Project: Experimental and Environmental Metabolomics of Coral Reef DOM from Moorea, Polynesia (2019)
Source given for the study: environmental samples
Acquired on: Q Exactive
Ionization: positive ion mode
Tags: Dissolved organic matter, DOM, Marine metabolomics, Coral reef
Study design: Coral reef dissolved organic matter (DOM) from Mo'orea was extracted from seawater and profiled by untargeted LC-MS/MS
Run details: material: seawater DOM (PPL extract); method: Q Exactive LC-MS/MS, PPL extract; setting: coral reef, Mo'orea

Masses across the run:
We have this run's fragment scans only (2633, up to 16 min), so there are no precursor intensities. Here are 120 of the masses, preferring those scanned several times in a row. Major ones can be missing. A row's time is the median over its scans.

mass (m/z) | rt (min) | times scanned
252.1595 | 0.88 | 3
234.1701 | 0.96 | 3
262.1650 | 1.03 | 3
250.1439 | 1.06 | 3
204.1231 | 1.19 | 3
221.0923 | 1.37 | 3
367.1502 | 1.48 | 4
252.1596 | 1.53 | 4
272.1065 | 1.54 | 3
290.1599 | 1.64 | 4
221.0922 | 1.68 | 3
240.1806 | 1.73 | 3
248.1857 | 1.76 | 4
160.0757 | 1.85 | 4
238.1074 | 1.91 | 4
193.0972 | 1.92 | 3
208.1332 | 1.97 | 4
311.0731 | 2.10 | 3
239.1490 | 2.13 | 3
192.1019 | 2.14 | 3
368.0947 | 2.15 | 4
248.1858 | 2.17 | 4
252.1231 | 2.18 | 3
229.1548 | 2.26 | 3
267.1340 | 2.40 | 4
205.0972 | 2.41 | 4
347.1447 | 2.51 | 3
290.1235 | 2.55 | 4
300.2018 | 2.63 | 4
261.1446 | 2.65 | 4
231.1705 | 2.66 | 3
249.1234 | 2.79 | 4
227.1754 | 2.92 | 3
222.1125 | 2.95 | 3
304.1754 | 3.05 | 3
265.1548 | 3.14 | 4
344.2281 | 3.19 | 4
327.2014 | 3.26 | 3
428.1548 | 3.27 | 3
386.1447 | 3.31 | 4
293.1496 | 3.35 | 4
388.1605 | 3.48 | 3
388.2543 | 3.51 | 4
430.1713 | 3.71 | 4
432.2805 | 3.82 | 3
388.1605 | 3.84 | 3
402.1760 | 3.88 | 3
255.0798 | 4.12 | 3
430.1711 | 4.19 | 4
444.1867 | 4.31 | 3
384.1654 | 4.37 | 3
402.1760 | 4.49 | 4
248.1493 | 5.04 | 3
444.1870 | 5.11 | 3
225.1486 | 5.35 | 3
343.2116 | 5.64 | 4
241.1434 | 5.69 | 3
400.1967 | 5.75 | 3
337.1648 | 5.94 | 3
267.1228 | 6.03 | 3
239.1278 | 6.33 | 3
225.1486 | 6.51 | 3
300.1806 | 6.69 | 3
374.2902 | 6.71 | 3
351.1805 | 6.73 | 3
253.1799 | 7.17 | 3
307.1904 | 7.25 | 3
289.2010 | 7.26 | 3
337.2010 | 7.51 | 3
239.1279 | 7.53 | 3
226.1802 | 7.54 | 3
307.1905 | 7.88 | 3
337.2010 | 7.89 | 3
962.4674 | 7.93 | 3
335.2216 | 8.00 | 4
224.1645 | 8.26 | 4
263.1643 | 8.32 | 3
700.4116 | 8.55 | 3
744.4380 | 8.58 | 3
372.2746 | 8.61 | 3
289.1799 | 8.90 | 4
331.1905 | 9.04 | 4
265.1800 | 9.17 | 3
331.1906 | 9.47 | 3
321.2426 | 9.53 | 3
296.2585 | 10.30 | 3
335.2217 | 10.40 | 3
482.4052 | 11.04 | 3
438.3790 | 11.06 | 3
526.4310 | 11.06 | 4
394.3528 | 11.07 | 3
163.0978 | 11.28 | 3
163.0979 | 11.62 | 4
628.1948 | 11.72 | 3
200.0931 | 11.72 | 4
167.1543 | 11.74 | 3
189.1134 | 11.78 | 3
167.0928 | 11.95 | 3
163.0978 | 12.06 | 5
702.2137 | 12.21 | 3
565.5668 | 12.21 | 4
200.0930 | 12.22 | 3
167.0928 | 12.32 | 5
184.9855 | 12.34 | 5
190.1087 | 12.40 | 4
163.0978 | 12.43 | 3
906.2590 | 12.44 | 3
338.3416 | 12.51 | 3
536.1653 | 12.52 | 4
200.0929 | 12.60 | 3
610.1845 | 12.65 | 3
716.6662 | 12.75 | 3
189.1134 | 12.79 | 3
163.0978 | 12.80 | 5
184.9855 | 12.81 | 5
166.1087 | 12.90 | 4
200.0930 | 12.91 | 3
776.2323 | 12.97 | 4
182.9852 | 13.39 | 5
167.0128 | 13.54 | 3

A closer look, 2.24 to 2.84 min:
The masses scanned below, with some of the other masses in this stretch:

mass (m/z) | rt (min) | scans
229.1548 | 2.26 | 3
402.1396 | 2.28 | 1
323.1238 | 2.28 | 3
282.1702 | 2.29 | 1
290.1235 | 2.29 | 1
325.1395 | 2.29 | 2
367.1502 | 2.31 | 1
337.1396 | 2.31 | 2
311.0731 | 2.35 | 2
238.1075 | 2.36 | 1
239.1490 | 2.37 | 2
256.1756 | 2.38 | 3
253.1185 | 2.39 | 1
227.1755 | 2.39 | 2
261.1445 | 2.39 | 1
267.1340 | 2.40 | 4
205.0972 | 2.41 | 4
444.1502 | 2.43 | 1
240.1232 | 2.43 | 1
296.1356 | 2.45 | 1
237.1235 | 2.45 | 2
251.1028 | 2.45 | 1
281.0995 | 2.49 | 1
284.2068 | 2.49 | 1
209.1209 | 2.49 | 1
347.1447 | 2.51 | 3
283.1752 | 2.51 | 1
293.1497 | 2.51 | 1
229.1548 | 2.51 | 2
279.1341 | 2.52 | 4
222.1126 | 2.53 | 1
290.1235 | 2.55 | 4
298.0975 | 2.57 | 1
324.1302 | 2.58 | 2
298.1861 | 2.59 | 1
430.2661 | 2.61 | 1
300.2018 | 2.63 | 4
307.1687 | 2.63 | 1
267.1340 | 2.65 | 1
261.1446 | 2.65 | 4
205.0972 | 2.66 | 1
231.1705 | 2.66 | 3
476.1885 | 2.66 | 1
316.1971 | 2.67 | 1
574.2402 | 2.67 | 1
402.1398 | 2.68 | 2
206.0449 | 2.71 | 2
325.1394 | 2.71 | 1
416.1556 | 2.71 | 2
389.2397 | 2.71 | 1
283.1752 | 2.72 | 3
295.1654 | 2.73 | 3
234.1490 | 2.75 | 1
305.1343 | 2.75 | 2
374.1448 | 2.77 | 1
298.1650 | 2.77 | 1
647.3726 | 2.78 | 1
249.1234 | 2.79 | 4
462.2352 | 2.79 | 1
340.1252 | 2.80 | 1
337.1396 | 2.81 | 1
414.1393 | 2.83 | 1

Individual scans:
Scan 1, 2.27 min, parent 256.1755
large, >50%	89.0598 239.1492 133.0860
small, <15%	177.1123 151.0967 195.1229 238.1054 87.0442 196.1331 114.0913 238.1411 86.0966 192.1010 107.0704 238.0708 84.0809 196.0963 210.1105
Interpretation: Assigned ions: 239.1492 C10H23O6+, 89.0598 C4H9O2+. pentaethylene glycol, OCCOCCOCCOCCOCCO; C10H22O6, [M+NH4]+. No standard was run. Estimated probability 0.91. Class: Organooxygen compounds.
Possible structures for C10H22O6 [M+NH4]+ (probability):
- pentaethylene glycol, OCCOCCOCCOCCOCCO 91%
- something else 9%

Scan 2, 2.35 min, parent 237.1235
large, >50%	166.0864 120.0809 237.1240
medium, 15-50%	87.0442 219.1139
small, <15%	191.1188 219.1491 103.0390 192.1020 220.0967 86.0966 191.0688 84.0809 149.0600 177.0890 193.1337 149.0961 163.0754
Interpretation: Assigned product ions: 219.1139 C12H15N2O2+, 191.1188 C11H15N2O+, 166.0864 C9H12NO2+, 120.0809 C8H10N+, 103.0390 C4H7O3+, 87.0442 C4H7O2+. Ion formula C12H17N2O3+; adduct and structure open. Estimated probability 1.00.

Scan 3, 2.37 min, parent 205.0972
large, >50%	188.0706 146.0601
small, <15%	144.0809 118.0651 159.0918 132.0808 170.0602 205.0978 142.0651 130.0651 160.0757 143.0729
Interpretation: Fragments: 188.0706 C11H10NO2+, 146.0601 C9H8NO+, 144.0809 C10H10N+. Tryptophan, C11H12N2O2, [M+H]+, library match (level 2). SMILES NC(Cc1c[nH]c2ccccc12)C(=O)O The isomer O=C(O)CNCc1c[nH]c2ccccc12 fits about as well. Class: Organoheterocyclic compounds > Indoles and derivatives.

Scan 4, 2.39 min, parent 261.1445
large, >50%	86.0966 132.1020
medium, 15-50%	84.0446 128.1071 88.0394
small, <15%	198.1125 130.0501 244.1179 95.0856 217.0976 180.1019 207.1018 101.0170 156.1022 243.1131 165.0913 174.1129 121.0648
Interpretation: Peaks explained: 198.1125 C10H16NO3+, 132.1020 C6H14NO2+, 86.0966 C5H12N+, 84.0446 C4H6NO+. [M+H]+ of C11H20N2O5. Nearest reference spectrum gamma-Glutamylleucine, CC(C)CC(N=C(O)CCC(N)C(=O)O)C(=O)O; the fit is partial, so an isomer is as likely. (Organic acids and derivatives > Carboxylic acids and derivatives)

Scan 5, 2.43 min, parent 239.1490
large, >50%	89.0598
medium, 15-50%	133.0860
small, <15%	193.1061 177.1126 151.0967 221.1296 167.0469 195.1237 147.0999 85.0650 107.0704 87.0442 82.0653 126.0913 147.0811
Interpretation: Comes out with scan 1, and together they fit one molecule, C10H22O6, as [M+NH4]+ there and [M+H]+ here. Fragment formulas: 133.0860 C6H13O3+, 89.0598 C4H9O2+. Likely pentaethylene glycol, OCCOCCOCCOCCOCCO (C10H22O6, [M+H]+). Estimated probability 0.89. Class: Organooxygen compounds.
Possible structures for C10H22O6 [M+H]+ (probability):
- pentaethylene glycol, OCCOCCOCCOCCOCCO 89%
- something else 11%

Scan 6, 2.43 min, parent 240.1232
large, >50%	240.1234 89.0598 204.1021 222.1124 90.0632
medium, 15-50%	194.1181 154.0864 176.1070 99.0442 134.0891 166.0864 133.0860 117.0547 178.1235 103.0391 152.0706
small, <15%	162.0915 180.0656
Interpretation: Peaks explained: 222.1124 C12H16NO3+, 204.1021 C12H14NO2+, 194.1181 C11H16NO2+, 89.0598 C4H9O2+. Ion C12H18NO4+, likely [M+H]+ of C12H17NO4; structure open. Estimated probability 0.98.

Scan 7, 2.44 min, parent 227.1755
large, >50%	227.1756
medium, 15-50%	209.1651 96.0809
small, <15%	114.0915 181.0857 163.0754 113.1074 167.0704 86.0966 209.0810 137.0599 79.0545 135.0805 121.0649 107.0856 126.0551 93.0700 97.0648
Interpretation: Fragments: 209.1651 C12H21N2O+, 114.0915 C6H12NO+, 113.1074 C6H13N2+, 96.0809 C6H10N+. Ion formula C12H23N2O2+; adduct and structure open. Estimated probability 1.00.

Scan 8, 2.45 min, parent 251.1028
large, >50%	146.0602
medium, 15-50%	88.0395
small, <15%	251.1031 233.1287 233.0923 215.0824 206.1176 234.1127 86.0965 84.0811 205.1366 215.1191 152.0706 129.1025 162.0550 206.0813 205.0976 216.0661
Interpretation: Peaks explained: 233.0923 C12H13N2O3+, 215.0824 C12H11N2O2+, 146.0602 C9H8NO+, 88.0395 C3H6NO2+. Ion C12H15N2O4+, likely [M+H]+ of C12H14N2O4; structure open. Estimated probability 0.79.
Possible structures for C12H14N2O4 [M+H]+ (probability):
- COC(=O)C(N)CC1(O)C(=O)Nc2ccccc21 (in silico) 10%
- something else 90%

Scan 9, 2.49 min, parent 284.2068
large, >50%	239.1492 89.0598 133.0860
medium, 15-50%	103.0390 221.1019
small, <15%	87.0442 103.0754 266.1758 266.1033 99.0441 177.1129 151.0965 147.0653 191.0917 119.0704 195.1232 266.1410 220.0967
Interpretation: Ion C12H30NO6+, likely [M+NH4]+ of C12H26O6; structure open. Estimated probability 0.90.

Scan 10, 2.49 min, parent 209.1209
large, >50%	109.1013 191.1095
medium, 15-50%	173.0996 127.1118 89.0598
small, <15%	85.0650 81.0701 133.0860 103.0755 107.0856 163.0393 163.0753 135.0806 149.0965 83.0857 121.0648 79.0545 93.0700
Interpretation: Peaks explained: 191.1095 C9H19O2S+, 173.0996 C9H17OS+, 109.1013 C8H13+. Ion C9H21O3S+, likely [M+H]+ of C9H20O3S; structure open. Estimated probability 0.94.

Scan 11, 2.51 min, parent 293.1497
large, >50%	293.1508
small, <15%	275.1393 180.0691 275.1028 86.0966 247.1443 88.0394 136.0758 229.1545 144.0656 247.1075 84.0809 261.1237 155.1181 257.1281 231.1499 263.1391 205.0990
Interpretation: Ion formula C15H21N2O4+; adduct and structure open. Estimated probability 0.96.
Possible structures for C15H20N2O4 [M+H]+ (probability):
- Epiderstatin, CC1CC(C)C(O)=NC1=CC(=O)CC1CC(=O)N=C(O)C1 15%
- something else 85%

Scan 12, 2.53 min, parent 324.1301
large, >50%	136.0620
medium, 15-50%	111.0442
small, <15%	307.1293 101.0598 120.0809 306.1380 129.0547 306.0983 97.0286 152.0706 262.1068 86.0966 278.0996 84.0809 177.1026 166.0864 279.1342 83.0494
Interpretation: Assigned product ions: 136.0620 C5H6N5+, 120.0809 C8H10N+, 111.0442 C6H7O2+, 101.0598 C5H9O2+. Ion C13H18N5O5+, likely [M+H]+ of C13H17N5O5; structure open. Estimated probability 0.93. Class: Purine nucleosides.

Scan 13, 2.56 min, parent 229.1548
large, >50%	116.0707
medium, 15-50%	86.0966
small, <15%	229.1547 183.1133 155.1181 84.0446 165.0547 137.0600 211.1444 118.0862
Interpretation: Assigned product ions: 116.0707 C5H10NO2+, 86.0966 C5H12N+. Ion formula C11H21N2O3+; adduct and structure open. Estimated probability 1.00. Class: Carboxylic acids and derivatives.

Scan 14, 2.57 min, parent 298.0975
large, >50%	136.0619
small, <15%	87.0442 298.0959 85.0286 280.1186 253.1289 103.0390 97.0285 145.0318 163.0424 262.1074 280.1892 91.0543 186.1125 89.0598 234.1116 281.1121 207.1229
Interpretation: Assigned product ions: 136.0619 C5H6N5+, 97.0285 C5H5O2+. Formula C11H15N5O3S, ion [M+H]+. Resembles 5'-methylthioadenosine (CSCC1OC(n2cnc3c(N)ncnc32)C(O)C1O) but not peak for peak; possibly an isomer. (Nucleosides, nucleotides, and analogues > 5-deoxyribonucleosides)

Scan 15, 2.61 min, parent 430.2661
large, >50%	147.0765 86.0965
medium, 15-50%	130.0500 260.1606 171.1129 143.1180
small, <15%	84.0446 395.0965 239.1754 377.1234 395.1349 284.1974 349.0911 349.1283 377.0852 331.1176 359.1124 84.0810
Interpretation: Assigned ions: 147.0765 C5H11N2O3+, 86.0965 C5H12N+. Ion C19H36N5O6+, likely [M+H]+ of C19H35N5O6; structure open. Estimated probability 0.95.

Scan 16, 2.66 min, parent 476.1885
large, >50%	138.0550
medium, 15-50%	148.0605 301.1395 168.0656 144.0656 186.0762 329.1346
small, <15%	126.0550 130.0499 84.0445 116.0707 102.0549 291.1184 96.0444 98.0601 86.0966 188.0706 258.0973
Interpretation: Peaks explained: 301.1395 C13H21N2O6+, 148.0605 C5H10NO4+, 138.0550 C7H8NO2+. [M+H]+ of (anNAM)-Ae (C19H29N3O11); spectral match. C1(OC(C)C(=O)NC(C)C(=O)NC(CCC(=O)O)C(=O)O)C(O)C2COC(O2)C1NC(C)=O. Belongs to Carboxylic acids and derivatives.

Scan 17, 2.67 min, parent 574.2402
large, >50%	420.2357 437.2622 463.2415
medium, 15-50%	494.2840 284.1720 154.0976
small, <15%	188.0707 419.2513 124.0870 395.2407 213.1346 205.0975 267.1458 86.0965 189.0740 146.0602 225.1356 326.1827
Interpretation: Peaks explained: 494.2840 C21H36N9O5+, 463.2415 C20H31N8O5+, 437.2622 C19H33N8O4+. Ion formula probably C21H36N9O8S+. Estimated probability 0.54.

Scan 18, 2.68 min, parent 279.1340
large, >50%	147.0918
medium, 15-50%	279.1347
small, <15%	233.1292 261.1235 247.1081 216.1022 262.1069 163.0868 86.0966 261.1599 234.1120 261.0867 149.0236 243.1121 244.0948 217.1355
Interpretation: Assigned ions: 261.1235 C14H17N2O3+, 233.1292 C13H17N2O2+, 147.0918 C9H11N2+. Ion formula C14H19N2O4+; adduct and structure open. Estimated probability 1.00. Class: Nucleoside and nucleotide analogues.

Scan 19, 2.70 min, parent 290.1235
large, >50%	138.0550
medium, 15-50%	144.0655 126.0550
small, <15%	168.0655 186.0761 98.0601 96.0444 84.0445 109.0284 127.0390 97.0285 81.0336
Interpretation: Fragments: 144.0655 C6H10NO3+, 138.0550 C7H8NO2+. Ion formula C12H20NO7+; adduct and structure open. Estimated probability 1.00. Class: Organooxygen compounds.

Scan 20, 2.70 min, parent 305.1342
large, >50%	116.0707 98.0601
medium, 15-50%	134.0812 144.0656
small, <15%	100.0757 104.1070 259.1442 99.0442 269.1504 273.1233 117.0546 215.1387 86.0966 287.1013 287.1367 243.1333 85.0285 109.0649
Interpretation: Assigned ions: 144.0656 C6H10NO3+, 134.0812 C5H12NO3+, 116.0707 C5H10NO2+, 98.0601 C5H8NO+. Ion formula probably C12H21N2O7+. Estimated probability 0.65.

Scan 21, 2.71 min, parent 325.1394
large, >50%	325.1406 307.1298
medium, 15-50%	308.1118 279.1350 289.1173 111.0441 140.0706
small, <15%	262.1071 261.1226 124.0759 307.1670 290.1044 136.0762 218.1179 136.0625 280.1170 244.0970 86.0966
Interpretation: Assigned ions: 307.1298 C15H19N2O5+, 279.1350 C14H19N2O4+, 140.0706 C7H10NO2+, 111.0441 C6H7O2+. Ion formula C15H21N2O6+; adduct and structure open. Estimated probability 0.99.

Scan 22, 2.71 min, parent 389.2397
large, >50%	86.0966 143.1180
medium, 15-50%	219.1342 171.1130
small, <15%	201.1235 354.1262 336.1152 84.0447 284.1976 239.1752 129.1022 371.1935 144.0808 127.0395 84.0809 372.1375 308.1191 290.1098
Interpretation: Fragments: 219.1342 C9H19N2O4+, 143.1180 C7H15N2O+, 86.0966 C5H12N+. Ion C17H33N4O6+, likely [M+H]+ of C17H32N4O6; structure open. Estimated probability 0.95. Class: Polypeptides.

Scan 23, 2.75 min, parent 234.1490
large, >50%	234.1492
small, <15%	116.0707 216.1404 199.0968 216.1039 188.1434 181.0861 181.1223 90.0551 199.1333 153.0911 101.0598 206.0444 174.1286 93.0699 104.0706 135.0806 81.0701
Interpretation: Fragments: 188.1434 C13H18N+, 181.1223 C11H17O2+, 153.0911 C9H13O2+, 116.0707 C5H10NO2+, 101.0598 C5H9O2+, 90.0551 C3H8NO2+. Ion formula C14H20NO2+; adduct and structure open. Estimated probability 0.92.

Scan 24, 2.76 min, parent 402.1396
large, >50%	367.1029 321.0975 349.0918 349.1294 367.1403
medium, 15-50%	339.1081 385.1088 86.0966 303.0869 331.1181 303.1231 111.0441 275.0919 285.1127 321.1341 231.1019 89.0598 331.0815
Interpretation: Fragment formulas: 367.1029 C17H19O9+, 349.0918 C17H17O8+, 321.0975 C16H17O7+. Ion formula C17H24NO10+; adduct and structure open. Estimated probability 0.99.

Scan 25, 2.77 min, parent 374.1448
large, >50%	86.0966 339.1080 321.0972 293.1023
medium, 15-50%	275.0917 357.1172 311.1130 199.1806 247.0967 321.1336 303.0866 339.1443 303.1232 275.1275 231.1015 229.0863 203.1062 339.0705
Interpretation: Ion formula C16H24NO9+; adduct and structure open. Estimated probability 0.99.

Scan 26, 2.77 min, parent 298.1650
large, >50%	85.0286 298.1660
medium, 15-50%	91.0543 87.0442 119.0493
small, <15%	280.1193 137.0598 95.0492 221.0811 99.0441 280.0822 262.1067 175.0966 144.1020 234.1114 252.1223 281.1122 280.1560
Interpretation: Ion formula C15H24NO5+; adduct and structure open. Estimated probability 1.00. Class: Fatty Acyls.

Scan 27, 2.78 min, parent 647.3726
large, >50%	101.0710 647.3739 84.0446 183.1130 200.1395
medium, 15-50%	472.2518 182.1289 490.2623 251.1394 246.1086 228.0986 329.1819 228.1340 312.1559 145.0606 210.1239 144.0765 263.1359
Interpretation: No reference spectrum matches. Formula: undetermined. Fragments with one fitting formula: 145.0606 C5H9N2O3+, 144.0765 C5H10N3O2+, 101.0710 C4H9N2O+, 84.0446 C4H6NO+.

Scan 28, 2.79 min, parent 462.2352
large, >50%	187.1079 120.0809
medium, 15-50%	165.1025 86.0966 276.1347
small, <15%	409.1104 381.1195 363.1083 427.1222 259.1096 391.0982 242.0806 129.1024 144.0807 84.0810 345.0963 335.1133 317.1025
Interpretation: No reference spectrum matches. Tentative formulas, best first: C22H32N5O6+ 0.08. Fragments with one fitting formula: 165.1025 C9H13N2O+, 144.0807 C10H10N+, 129.1024 C6H13N2O+, 120.0809 C8H10N+, 86.0966 C5H12N+.

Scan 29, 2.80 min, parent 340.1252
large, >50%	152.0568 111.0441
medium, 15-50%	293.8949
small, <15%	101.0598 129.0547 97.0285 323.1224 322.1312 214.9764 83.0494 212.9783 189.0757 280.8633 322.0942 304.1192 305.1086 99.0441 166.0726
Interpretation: Peaks explained: 152.0568 C5H6N5O+, 129.0547 C6H9O3+, 111.0441 C6H7O2+, 101.0598 C5H9O2+. Ion C13H18N5O6+, likely [M+H]+ of C13H17N5O6; structure open. Estimated probability 0.95. Class: Purine nucleosides.
Possible structures for C13H17N5O6 [M+H]+ (probability):
- COC1C(O)C(COC(C)=O)OC1n1cnc2c(=O)nc(N)[nH]c21 (in silico) 6%
- COC1C(O)C(CO)OC1n1cnc2c(=O)[nH]c(NC(C)=O)nc21 4%
- COC1OC2C(C(C)O)OC(n3cnc4c(=O)[nH]c(N)nc43)C2O1 4%
- something else 86%

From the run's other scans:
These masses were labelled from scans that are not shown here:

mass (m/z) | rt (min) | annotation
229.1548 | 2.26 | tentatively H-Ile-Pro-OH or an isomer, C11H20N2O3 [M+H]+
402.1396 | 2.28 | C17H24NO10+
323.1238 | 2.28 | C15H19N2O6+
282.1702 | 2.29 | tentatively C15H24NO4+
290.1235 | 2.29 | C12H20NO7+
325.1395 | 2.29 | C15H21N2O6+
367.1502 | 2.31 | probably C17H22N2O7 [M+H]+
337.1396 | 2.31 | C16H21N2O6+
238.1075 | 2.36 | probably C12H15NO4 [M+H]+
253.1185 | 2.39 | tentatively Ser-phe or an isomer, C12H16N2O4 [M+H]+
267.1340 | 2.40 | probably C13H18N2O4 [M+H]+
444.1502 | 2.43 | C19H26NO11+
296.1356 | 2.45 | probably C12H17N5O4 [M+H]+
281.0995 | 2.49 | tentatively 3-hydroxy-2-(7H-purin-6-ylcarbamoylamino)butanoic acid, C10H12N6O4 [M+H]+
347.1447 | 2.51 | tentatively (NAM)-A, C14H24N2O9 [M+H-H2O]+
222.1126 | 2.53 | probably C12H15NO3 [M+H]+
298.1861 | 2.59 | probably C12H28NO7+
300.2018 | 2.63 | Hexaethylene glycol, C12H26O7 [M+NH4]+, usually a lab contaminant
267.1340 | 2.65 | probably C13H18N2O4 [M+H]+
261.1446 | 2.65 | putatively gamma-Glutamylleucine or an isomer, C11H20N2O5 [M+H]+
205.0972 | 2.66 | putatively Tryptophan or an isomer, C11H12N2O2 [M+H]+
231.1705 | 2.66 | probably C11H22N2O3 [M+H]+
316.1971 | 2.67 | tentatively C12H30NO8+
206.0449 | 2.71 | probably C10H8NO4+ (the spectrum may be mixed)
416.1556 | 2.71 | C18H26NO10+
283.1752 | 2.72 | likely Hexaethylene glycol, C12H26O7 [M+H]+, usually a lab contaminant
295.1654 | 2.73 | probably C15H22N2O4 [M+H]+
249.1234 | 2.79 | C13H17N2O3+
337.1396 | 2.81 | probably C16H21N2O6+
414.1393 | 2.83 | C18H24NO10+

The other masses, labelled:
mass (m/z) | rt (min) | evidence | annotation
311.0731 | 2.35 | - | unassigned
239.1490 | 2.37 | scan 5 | likely pentaethylene glycol, C10H22O6 [M+H]+, usually a lab contaminant
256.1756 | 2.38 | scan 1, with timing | probably [M+NH4]+ of the molecule that gives 239.1490 (likely pentaethylene glycol), usually a lab contaminant
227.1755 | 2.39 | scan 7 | C12H23N2O2+
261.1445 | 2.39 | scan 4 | tentatively gamma-Glutamylleucine or an isomer, C11H20N2O5 [M+H]+
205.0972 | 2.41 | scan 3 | putatively Tryptophan or an isomer, C11H12N2O2 [M+H]+
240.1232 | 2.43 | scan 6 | probably C12H17NO4 [M+H]+
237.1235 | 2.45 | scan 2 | C12H17N2O3+
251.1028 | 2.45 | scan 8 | probably C12H14N2O4 [M+H]+
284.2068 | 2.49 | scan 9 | probably C12H26O6 [M+NH4]+
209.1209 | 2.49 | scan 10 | probably C9H20O3S [M+H]+
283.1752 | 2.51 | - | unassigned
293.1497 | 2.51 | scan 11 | C15H21N2O4+
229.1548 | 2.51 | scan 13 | C11H21N2O3+
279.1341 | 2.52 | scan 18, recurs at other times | C14H19N2O4+ (perhaps background, or a peak's tail)
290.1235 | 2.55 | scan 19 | C12H20NO7+
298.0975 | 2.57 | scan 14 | tentatively 5'-methylthioadenosine or an isomer, C11H15N5O3S [M+H]+
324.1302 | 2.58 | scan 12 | probably C13H17N5O5 [M+H]+
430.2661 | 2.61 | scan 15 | probably C19H35N5O6 [M+H]+
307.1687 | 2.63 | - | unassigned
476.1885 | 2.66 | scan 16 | putatively (anNAM)-Ae, C19H29N3O11 [M+H]+
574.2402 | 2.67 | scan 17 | tentatively C21H36N9O8S+
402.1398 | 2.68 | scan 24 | C17H24NO10+
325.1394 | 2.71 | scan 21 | C15H21N2O6+
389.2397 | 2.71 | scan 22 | probably C17H32N4O6 [M+H]+
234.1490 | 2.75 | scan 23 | C14H20NO2+
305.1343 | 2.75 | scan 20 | tentatively C12H21N2O7+
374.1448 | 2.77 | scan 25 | C16H24NO9+
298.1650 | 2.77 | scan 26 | C15H24NO5+
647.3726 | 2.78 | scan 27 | unassigned
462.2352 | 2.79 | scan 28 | unassigned
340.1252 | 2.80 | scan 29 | probably C13H17N5O6 [M+H]+

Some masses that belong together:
- At 2.37 min, 2 masses probably come from one molecule, likely pentaethylene glycol (C10H22O6), usually a lab contaminant: 239.1490 [M+H]+ and 256.1756 [M+NH4]+.